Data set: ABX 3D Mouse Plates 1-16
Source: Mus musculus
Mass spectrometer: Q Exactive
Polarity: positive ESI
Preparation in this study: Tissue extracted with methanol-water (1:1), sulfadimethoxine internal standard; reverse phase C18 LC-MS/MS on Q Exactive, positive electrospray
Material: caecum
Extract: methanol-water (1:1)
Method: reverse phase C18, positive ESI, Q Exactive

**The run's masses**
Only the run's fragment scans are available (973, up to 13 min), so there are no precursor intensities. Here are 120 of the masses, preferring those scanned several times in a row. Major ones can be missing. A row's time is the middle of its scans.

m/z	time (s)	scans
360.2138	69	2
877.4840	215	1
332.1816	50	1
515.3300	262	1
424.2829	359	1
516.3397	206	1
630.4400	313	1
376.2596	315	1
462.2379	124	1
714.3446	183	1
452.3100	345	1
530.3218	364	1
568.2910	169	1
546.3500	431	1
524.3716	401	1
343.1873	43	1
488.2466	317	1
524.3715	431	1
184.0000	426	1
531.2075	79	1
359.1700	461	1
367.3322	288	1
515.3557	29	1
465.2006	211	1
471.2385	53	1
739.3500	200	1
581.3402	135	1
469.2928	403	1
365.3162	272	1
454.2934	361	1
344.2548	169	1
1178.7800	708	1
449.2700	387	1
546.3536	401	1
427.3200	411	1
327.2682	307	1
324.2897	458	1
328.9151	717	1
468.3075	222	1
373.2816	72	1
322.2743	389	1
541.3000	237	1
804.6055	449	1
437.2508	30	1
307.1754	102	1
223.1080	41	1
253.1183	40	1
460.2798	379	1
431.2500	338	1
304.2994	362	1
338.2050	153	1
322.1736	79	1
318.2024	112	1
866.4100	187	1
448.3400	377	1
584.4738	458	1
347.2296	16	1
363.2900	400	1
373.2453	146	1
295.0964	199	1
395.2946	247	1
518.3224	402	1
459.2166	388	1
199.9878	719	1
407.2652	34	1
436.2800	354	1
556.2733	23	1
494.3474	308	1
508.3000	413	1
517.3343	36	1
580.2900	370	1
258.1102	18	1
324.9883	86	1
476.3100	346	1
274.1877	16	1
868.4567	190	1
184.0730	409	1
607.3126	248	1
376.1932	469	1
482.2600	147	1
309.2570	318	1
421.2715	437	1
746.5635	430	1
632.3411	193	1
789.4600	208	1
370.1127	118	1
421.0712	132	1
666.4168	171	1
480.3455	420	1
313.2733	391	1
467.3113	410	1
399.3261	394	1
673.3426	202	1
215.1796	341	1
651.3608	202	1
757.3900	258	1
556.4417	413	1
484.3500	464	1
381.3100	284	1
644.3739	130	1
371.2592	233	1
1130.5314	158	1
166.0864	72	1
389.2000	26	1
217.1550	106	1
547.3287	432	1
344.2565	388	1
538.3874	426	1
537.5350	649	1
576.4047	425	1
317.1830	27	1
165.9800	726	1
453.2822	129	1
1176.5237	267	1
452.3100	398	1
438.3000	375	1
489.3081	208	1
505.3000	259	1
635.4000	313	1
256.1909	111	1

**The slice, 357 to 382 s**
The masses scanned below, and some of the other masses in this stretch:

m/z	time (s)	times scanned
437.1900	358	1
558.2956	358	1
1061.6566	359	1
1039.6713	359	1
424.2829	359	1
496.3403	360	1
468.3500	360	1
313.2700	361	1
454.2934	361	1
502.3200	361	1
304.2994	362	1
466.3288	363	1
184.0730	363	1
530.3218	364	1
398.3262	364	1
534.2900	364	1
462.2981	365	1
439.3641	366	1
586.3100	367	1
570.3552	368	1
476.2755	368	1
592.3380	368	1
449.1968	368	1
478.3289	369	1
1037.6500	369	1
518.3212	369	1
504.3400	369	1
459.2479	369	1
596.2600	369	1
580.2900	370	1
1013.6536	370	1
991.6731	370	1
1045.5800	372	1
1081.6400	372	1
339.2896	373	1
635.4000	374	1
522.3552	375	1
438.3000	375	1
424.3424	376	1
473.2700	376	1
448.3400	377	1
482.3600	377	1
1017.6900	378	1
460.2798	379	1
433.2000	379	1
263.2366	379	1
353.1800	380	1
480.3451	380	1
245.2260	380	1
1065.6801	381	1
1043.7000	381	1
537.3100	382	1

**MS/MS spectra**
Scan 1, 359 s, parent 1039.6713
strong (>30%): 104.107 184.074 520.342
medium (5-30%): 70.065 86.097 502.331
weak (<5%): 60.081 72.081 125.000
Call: Best ion formula, uncertain: C52H101N2O14P2+. (p = 0.80).
Peak assignments: 184.074: C5H15NO4P+ | 104.107: C5H14NO+ | 86.097: C5H12N+ | 72.081: C4H10N+ | 70.065: C4H8N+

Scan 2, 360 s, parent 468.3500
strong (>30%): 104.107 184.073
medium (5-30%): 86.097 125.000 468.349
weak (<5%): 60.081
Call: Low-mass fragments fit 104.107 C5H14NO+, 86.097 C5H12N+. Commonly read as 104.107 (choline), though other structures fit.

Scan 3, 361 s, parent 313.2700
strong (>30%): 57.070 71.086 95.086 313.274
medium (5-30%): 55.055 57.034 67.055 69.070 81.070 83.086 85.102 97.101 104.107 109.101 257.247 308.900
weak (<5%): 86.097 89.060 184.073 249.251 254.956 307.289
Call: Low-mass fragments fit 109.101 C8H13+, 104.107 C5H14NO+, 97.101 C7H13+, 95.086 C7H11+, 89.060 C4H9O2+, 86.097 C5H12N+, 85.102 C6H13+, 83.086 C6H11+, 81.070 C6H9+, 71.086 C5H11+, 69.070 C5H9+, 67.055 C5H7+, 57.070 C4H9+, 57.034 C3H5O+, 55.055 C4H7+. Commonly read as 104.107 (choline), though other structures fit.

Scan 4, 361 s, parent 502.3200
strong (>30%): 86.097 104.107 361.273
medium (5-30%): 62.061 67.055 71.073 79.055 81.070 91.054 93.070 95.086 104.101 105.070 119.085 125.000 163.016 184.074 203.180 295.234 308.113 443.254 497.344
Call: Best ion formula, uncertain: C22H48NO11+. This spectrum alone may not be enough to confirm it. (p = 0.53).
Peak assignments: 203.180: C15H23+ | 119.085: C9H11+ | 105.070: C8H9+ | 95.086: C7H11+ | 93.070: C7H9+ | 91.054: C7H7+ | 81.070: C6H9+ | 79.055: C6H7+ | 67.055: C5H7+

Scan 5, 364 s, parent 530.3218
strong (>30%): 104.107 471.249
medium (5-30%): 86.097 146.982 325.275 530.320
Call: Tentatively the lipid LPC 17:1 (C25H50NO7P, [M+Na]+). (p = 0.66).
Peak assignments: 530.320: C25H50NNaO7P+ precursor | 471.249: C22H41NaO7P+ (C3H9N lost) | 325.275: C20H37O3+ | 146.982: C2H5NaO4P+ | 104.107: C5H14NO+ | 86.097: C5H12N+

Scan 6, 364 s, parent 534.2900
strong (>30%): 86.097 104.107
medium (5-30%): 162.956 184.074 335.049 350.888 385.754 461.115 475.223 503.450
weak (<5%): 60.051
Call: Low-mass fragments fit 104.107 C5H14NO+, 86.097 C5H12N+. Commonly read as 104.107 (choline), though other structures fit. Candidate ion formulas, none certain: C25H44NO11+ 0.33.

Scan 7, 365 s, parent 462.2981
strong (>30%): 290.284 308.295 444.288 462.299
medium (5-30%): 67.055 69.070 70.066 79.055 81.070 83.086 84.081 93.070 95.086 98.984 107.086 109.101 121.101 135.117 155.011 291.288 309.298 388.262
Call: Probably LPE O-18:3, C23H44NO6P, as [M+H]+. (p = 0.85).
Peak assignments: 462.299: C23H45NO6P+ precursor | 444.288: C23H43NO5P+ (H2O lost) | 388.262: C20H39NO4P+ (C3H6O2 lost) | 308.295: C20H38NO+ | 290.284: C20H36N+ | 155.011: C3H8O5P+ | 135.117: C10H15+ | 121.101: C9H13+ | 109.101: C8H13+ | 107.086: C8H11+ | 98.984: H4O4P+ | 95.086: C7H11+ | 93.070: C7H9+ | 84.081: C5H10N+ | 83.086: C6H11+ | 81.070: C6H9+ | 79.055: C6H7+ | 70.066: C4H8N+ | 69.070: C5H9+ | 67.055: C5H7+

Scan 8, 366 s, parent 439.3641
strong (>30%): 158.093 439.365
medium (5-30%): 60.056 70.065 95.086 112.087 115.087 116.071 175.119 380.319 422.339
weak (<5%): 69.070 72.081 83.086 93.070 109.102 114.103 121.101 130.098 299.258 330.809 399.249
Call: Tentatively the lipid FA 18:1 amide of arginine (C24H46N4O3, [M+H]+). (p = 0.53).
Peak assignments: 439.365: C24H47N4O3+ precursor | 422.339: C24H44N3O3+ (NH3 lost) | 299.258: C18H35O3+ | 175.119: C6H15N4O2+ | 158.093: C6H12N3O2+ | 130.098: C5H12N3O+ | 121.101: C9H13+ | 116.071: C5H10NO2+ | 115.087: C5H11N2O+ | 114.103: C5H12N3+ | 112.087: C5H10N3+ | 109.102: C8H13+ | 95.086: C7H11+ | 93.070: C7H9+ | 83.086: C6H11+ | 72.081: C4H10N+ | 70.065: C4H8N+ | 69.070: C5H9+

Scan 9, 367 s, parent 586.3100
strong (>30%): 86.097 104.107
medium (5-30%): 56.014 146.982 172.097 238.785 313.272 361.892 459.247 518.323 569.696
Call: Low-mass fragments fit 172.097 C8H14NO3+, 104.107 C5H14NO+, 86.097 C5H12N+. Commonly read as 104.107 (choline), 86.097 (leucine or isoleucine immonium), though other structures fit.

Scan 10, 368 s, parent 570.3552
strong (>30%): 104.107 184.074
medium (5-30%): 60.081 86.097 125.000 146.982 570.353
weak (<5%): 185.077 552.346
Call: Composition C30H53NO7P+; not identified further. (p = 1.00). Class: Glycerophospholipids.
Peak assignments: 570.353: C30H53NO7P+ precursor | 184.074: C5H15NO4P+ | 125.000: C2H6O4P+ | 104.107: C5H14NO+ | 86.097: C5H12N+ | 60.081: C3H10N+

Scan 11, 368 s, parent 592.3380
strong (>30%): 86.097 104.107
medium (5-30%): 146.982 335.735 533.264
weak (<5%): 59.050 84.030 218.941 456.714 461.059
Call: Probably LPC 22:5, C30H52NO7P, as [M+Na]+. (p = 0.87).
Peak assignments: 533.264: C27H43NaO7P+ (C3H9N lost) | 146.982: C2H5NaO4P+ | 104.107: C5H14NO+ | 86.097: C5H12N+

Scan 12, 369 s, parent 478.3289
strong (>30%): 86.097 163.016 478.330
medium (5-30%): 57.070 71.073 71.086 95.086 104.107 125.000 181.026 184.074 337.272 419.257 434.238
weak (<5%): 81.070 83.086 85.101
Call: Probably LPC 16:0, C24H50NO7P, as [M+H-H2O]+. (p = 0.73).
Peak assignments: 478.330: C24H49NO6P+ precursor | 419.257: C21H40O6P+ (C3H9N lost) | 184.074: C5H15NO4P+ | 181.026: C5H10O5P+ | 163.016: C5H8O4P+ | 125.000: C2H6O4P+ | 104.107: C5H14NO+ | 95.086: C7H11+ | 86.097: C5H12N+ | 85.101: C6H13+ | 81.070: C6H9+ | 71.086: C5H11+ | 57.070: C4H9+

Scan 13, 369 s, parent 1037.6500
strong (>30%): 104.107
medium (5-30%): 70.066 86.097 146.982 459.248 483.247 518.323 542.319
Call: Tentatively the lipid LPC 17:1 or its isomer PC O-17:1 (C25H50NO7P, [2M+Na]+). This ion alone may not settle the call. (p = 0.58).
Peak assignments: 146.982: C2H5NaO4P+ | 104.107: C5H14NO+ | 86.097: C5H12N+ | 70.066: C4H8N+

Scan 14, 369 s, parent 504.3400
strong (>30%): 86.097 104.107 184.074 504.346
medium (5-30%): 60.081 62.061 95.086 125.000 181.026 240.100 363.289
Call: Tentatively the lipid LPC O-16:0 (C24H52NO6P, [M+Na]+). A better scan would help confirm this. (p = 0.61).
Peak assignments: 504.346: C24H52NNaO6P+ precursor | 104.107: C5H14NO+ | 95.086: C7H11+ | 86.097: C5H12N+ | 62.061: C2H8NO+ | 60.081: C3H10N+

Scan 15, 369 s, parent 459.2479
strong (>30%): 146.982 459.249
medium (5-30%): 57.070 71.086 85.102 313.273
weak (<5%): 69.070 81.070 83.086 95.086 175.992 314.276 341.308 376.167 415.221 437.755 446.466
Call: Best ion formula, uncertain: C21H41NaO7P+. (p = 0.59).
Peak assignments: 459.249: C21H41NaO7P+ precursor | 415.221: C19H37NaO6P+ (C2H4O lost) | 313.273: C19H37O3+ | 146.982: C2H5NaO4P+ | 95.086: C7H11+ | 85.102: C6H13+ | 71.086: C5H11+ | 57.070: C4H9+
Structure candidates for C21H41O7P [M+Na]+, most likely first: CCCCCCCCCCCCCCCC(=O)OCC(O)COP1(=O)OCCO1 (in silico) (0.12) | something else (0.88)

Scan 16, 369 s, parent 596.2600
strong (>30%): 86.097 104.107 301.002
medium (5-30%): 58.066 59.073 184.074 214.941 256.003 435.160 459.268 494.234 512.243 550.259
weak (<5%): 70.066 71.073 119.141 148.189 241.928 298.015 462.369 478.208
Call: Low-mass fragments fit 104.107 C5H14NO+, 86.097 C5H12N+, 58.066 C3H8N+. Commonly read as 104.107 (choline), though other structures fit.

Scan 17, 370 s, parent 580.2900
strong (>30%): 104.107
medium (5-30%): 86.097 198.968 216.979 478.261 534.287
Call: Low-mass fragments fit 104.107 C5H14NO+, 86.097 C5H12N+. Commonly read as 104.107 (choline), 86.097 (leucine or isoleucine immonium), though other structures fit. Candidate ion formulas, none certain: C28H47NNaO8S+ 0.25.

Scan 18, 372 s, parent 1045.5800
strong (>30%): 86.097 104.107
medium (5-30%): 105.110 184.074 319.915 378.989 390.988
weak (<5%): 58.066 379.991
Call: Low-mass fragments fit 104.107 C5H14NO+, 86.097 C5H12N+. Commonly read as 104.107 (choline), though other structures fit.

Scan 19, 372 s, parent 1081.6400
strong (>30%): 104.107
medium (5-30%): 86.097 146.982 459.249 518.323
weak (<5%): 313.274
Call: Low-mass fragments fit 104.107 C5H14NO+, 86.097 C5H12N+. Commonly read as 104.107 (choline), 86.097 (leucine or isoleucine immonium), though other structures fit.

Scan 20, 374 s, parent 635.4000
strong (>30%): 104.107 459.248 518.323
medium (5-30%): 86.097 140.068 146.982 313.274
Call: Low-mass fragments fit 104.107 C5H14NO+, 86.097 C5H12N+. Commonly read as 104.107 (choline), though other structures fit.

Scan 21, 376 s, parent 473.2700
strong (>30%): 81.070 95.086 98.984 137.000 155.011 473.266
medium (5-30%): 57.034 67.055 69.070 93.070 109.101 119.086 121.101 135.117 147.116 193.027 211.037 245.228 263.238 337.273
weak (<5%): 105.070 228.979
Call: Low-mass fragments fit 147.116 C11H15+, 135.117 C10H15+, 121.101 C9H13+, 119.086 C9H11+, 109.101 C8H13+, 95.086 C7H11+, 93.070 C7H9+, 81.070 C6H9+, 69.070 C5H9+, 67.055 C5H7+, 57.034 C3H5O+.

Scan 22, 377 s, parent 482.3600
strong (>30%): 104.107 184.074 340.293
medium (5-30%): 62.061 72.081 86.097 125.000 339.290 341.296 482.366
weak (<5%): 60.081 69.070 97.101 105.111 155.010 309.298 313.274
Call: Tentatively the lipid LPC O-16:0 (C24H52NO6P, [M+H]+). (p = 0.57).
Peak assignments: 482.366: C24H53NO6P+ precursor | 339.290: C21H39O3+ | 184.074: C5H15NO4P+ | 125.000: C2H6O4P+ | 104.107: C5H14NO+ | 86.097: C5H12N+ | 72.081: C4H10N+ | 62.061: C2H8NO+ | 60.081: C3H10N+

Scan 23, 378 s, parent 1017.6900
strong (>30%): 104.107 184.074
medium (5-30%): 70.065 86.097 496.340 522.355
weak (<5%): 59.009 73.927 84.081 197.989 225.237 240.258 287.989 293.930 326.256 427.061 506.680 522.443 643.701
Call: Low-mass fragments fit 104.107 C5H14NO+, 86.097 C5H12N+, 70.065 C4H8N+. Commonly read as 104.107 (choline), though other structures fit.

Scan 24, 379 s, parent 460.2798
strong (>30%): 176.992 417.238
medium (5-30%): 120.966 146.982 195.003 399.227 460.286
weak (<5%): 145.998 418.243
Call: Tentatively the lipid LPE O-16:1 (C21H44NO6P, [M+Na]+). (p = 0.54).
Peak assignments: 460.286: C21H44NNaO6P+ precursor | 417.238: C19H39NaO6P+ (C2H5N lost) | 399.227: C19H37NaO5P+ (C2H7NO lost) | 195.003: C3H9NaO6P+ | 176.992: C3H7NaO5P+ | 146.982: C2H5NaO4P+

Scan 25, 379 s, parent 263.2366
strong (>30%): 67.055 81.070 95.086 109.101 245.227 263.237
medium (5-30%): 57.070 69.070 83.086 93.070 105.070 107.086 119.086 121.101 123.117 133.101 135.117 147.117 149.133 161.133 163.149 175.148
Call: Composition C18H31O+; not identified further. (p = 1.00).
Peak assignments: 263.237: C18H31O+ precursor | 245.227: C18H29+ (H2O lost) | 175.148: C13H19+ (C5H12O lost) | 163.149: C12H19+ | 161.133: C12H17+ | 149.133: C11H17+ | 147.117: C11H15+ | 135.117: C10H15+ | 133.101: C10H13+ | 123.117: C9H15+ | 121.101: C9H13+ | 119.086: C9H11+ | 109.101: C8H13+ | 107.086: C8H11+ | 105.070: C8H9+ | 95.086: C7H11+ | 93.070: C7H9+ | 83.086: C6H11+ | 81.070: C6H9+ | 69.070: C5H9+ | 67.055: C5H7+ | 57.070: C4H9+

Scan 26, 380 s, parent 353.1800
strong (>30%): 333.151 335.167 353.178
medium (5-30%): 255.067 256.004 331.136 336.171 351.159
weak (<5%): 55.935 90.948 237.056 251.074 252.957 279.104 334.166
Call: Candidate ion formulas, none certain: C19H29O4S+ 0.19.

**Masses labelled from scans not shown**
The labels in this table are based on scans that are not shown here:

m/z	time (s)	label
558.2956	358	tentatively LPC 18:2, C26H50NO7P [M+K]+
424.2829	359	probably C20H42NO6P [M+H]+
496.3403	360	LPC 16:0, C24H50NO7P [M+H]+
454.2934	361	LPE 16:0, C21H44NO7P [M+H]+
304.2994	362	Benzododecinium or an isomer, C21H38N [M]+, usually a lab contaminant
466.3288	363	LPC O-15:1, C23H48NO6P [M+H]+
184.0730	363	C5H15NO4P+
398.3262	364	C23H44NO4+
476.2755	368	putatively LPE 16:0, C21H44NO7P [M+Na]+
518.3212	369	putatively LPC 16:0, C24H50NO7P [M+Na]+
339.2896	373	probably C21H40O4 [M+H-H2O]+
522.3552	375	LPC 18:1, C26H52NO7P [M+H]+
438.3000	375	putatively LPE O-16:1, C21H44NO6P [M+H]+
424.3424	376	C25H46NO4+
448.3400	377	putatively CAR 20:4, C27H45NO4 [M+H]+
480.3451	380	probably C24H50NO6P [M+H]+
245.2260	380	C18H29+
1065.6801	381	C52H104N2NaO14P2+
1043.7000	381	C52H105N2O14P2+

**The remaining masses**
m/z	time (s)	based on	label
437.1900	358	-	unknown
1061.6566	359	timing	probably [2M+Na]+ of the molecule that gives 558.2956 (tentatively LPC 18:2)
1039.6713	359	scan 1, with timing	probably [2M+H]+ of the molecule that gives 558.2956 (tentatively LPC 18:2)
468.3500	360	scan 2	unknown
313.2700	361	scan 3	unknown
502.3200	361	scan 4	tentatively C22H48NO11+
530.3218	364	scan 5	tentatively LPC 17:1, C25H50NO7P [M+Na]+, often an added standard
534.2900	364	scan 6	unknown
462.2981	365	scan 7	likely LPE O-18:3, C23H44NO6P [M+H]+
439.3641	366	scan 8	tentatively FA 18:1 amide of arginine, C24H46N4O3 [M+H]+
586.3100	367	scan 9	unknown
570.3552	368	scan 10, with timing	probably [M+H]+ of the molecule that gives 592.3380 (likely LPC 22:5)
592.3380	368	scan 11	likely LPC 22:5, C30H52NO7P [M+Na]+
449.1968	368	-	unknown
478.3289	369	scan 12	likely LPC 16:0, C24H50NO7P [M+H-H2O]+
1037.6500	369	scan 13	tentatively LPC 17:1 or its isomer PC O-17:1, C25H50NO7P [2M+Na]+
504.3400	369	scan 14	tentatively LPC O-16:0, C24H52NO6P [M+Na]+
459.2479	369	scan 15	tentatively C21H41NaO7P+
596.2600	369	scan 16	unknown
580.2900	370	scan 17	unknown
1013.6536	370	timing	probably [2M+Na]+ of the molecule that gives 518.3212 (putatively LPC 16:0)
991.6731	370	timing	probably [2M+H]+ of the molecule that gives 518.3212 (putatively LPC 16:0)
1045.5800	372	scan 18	unknown
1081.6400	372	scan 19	unknown
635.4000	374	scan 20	unknown
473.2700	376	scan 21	unknown
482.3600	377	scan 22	tentatively LPC O-16:0, C24H52NO6P [M+H]+
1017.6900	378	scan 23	unknown
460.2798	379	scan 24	tentatively LPE O-16:1, C21H44NO6P [M+Na]+
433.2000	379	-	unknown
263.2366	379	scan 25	C18H31O+
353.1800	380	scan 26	unknown
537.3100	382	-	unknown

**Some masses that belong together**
- At 358 s, 3 masses probably come from one molecule, tentatively LPC 18:2 (C26H50NO7P): 558.2956 [M+K]+, 1039.6713 [2M+H]+ and 1061.6566 [2M+Na]+.
- At 368 s, 2 masses probably come from one molecule, likely LPC 22:5 (C30H52NO7P): 592.3380 [M+Na]+ and 570.3552 [M+H]+.
- At 369 s, 3 masses probably come from one molecule, putatively LPC 16:0 (C24H50NO7P): 518.3212 [M+Na]+, 991.6731 [2M+H]+ and 1013.6536 [2M+Na]+.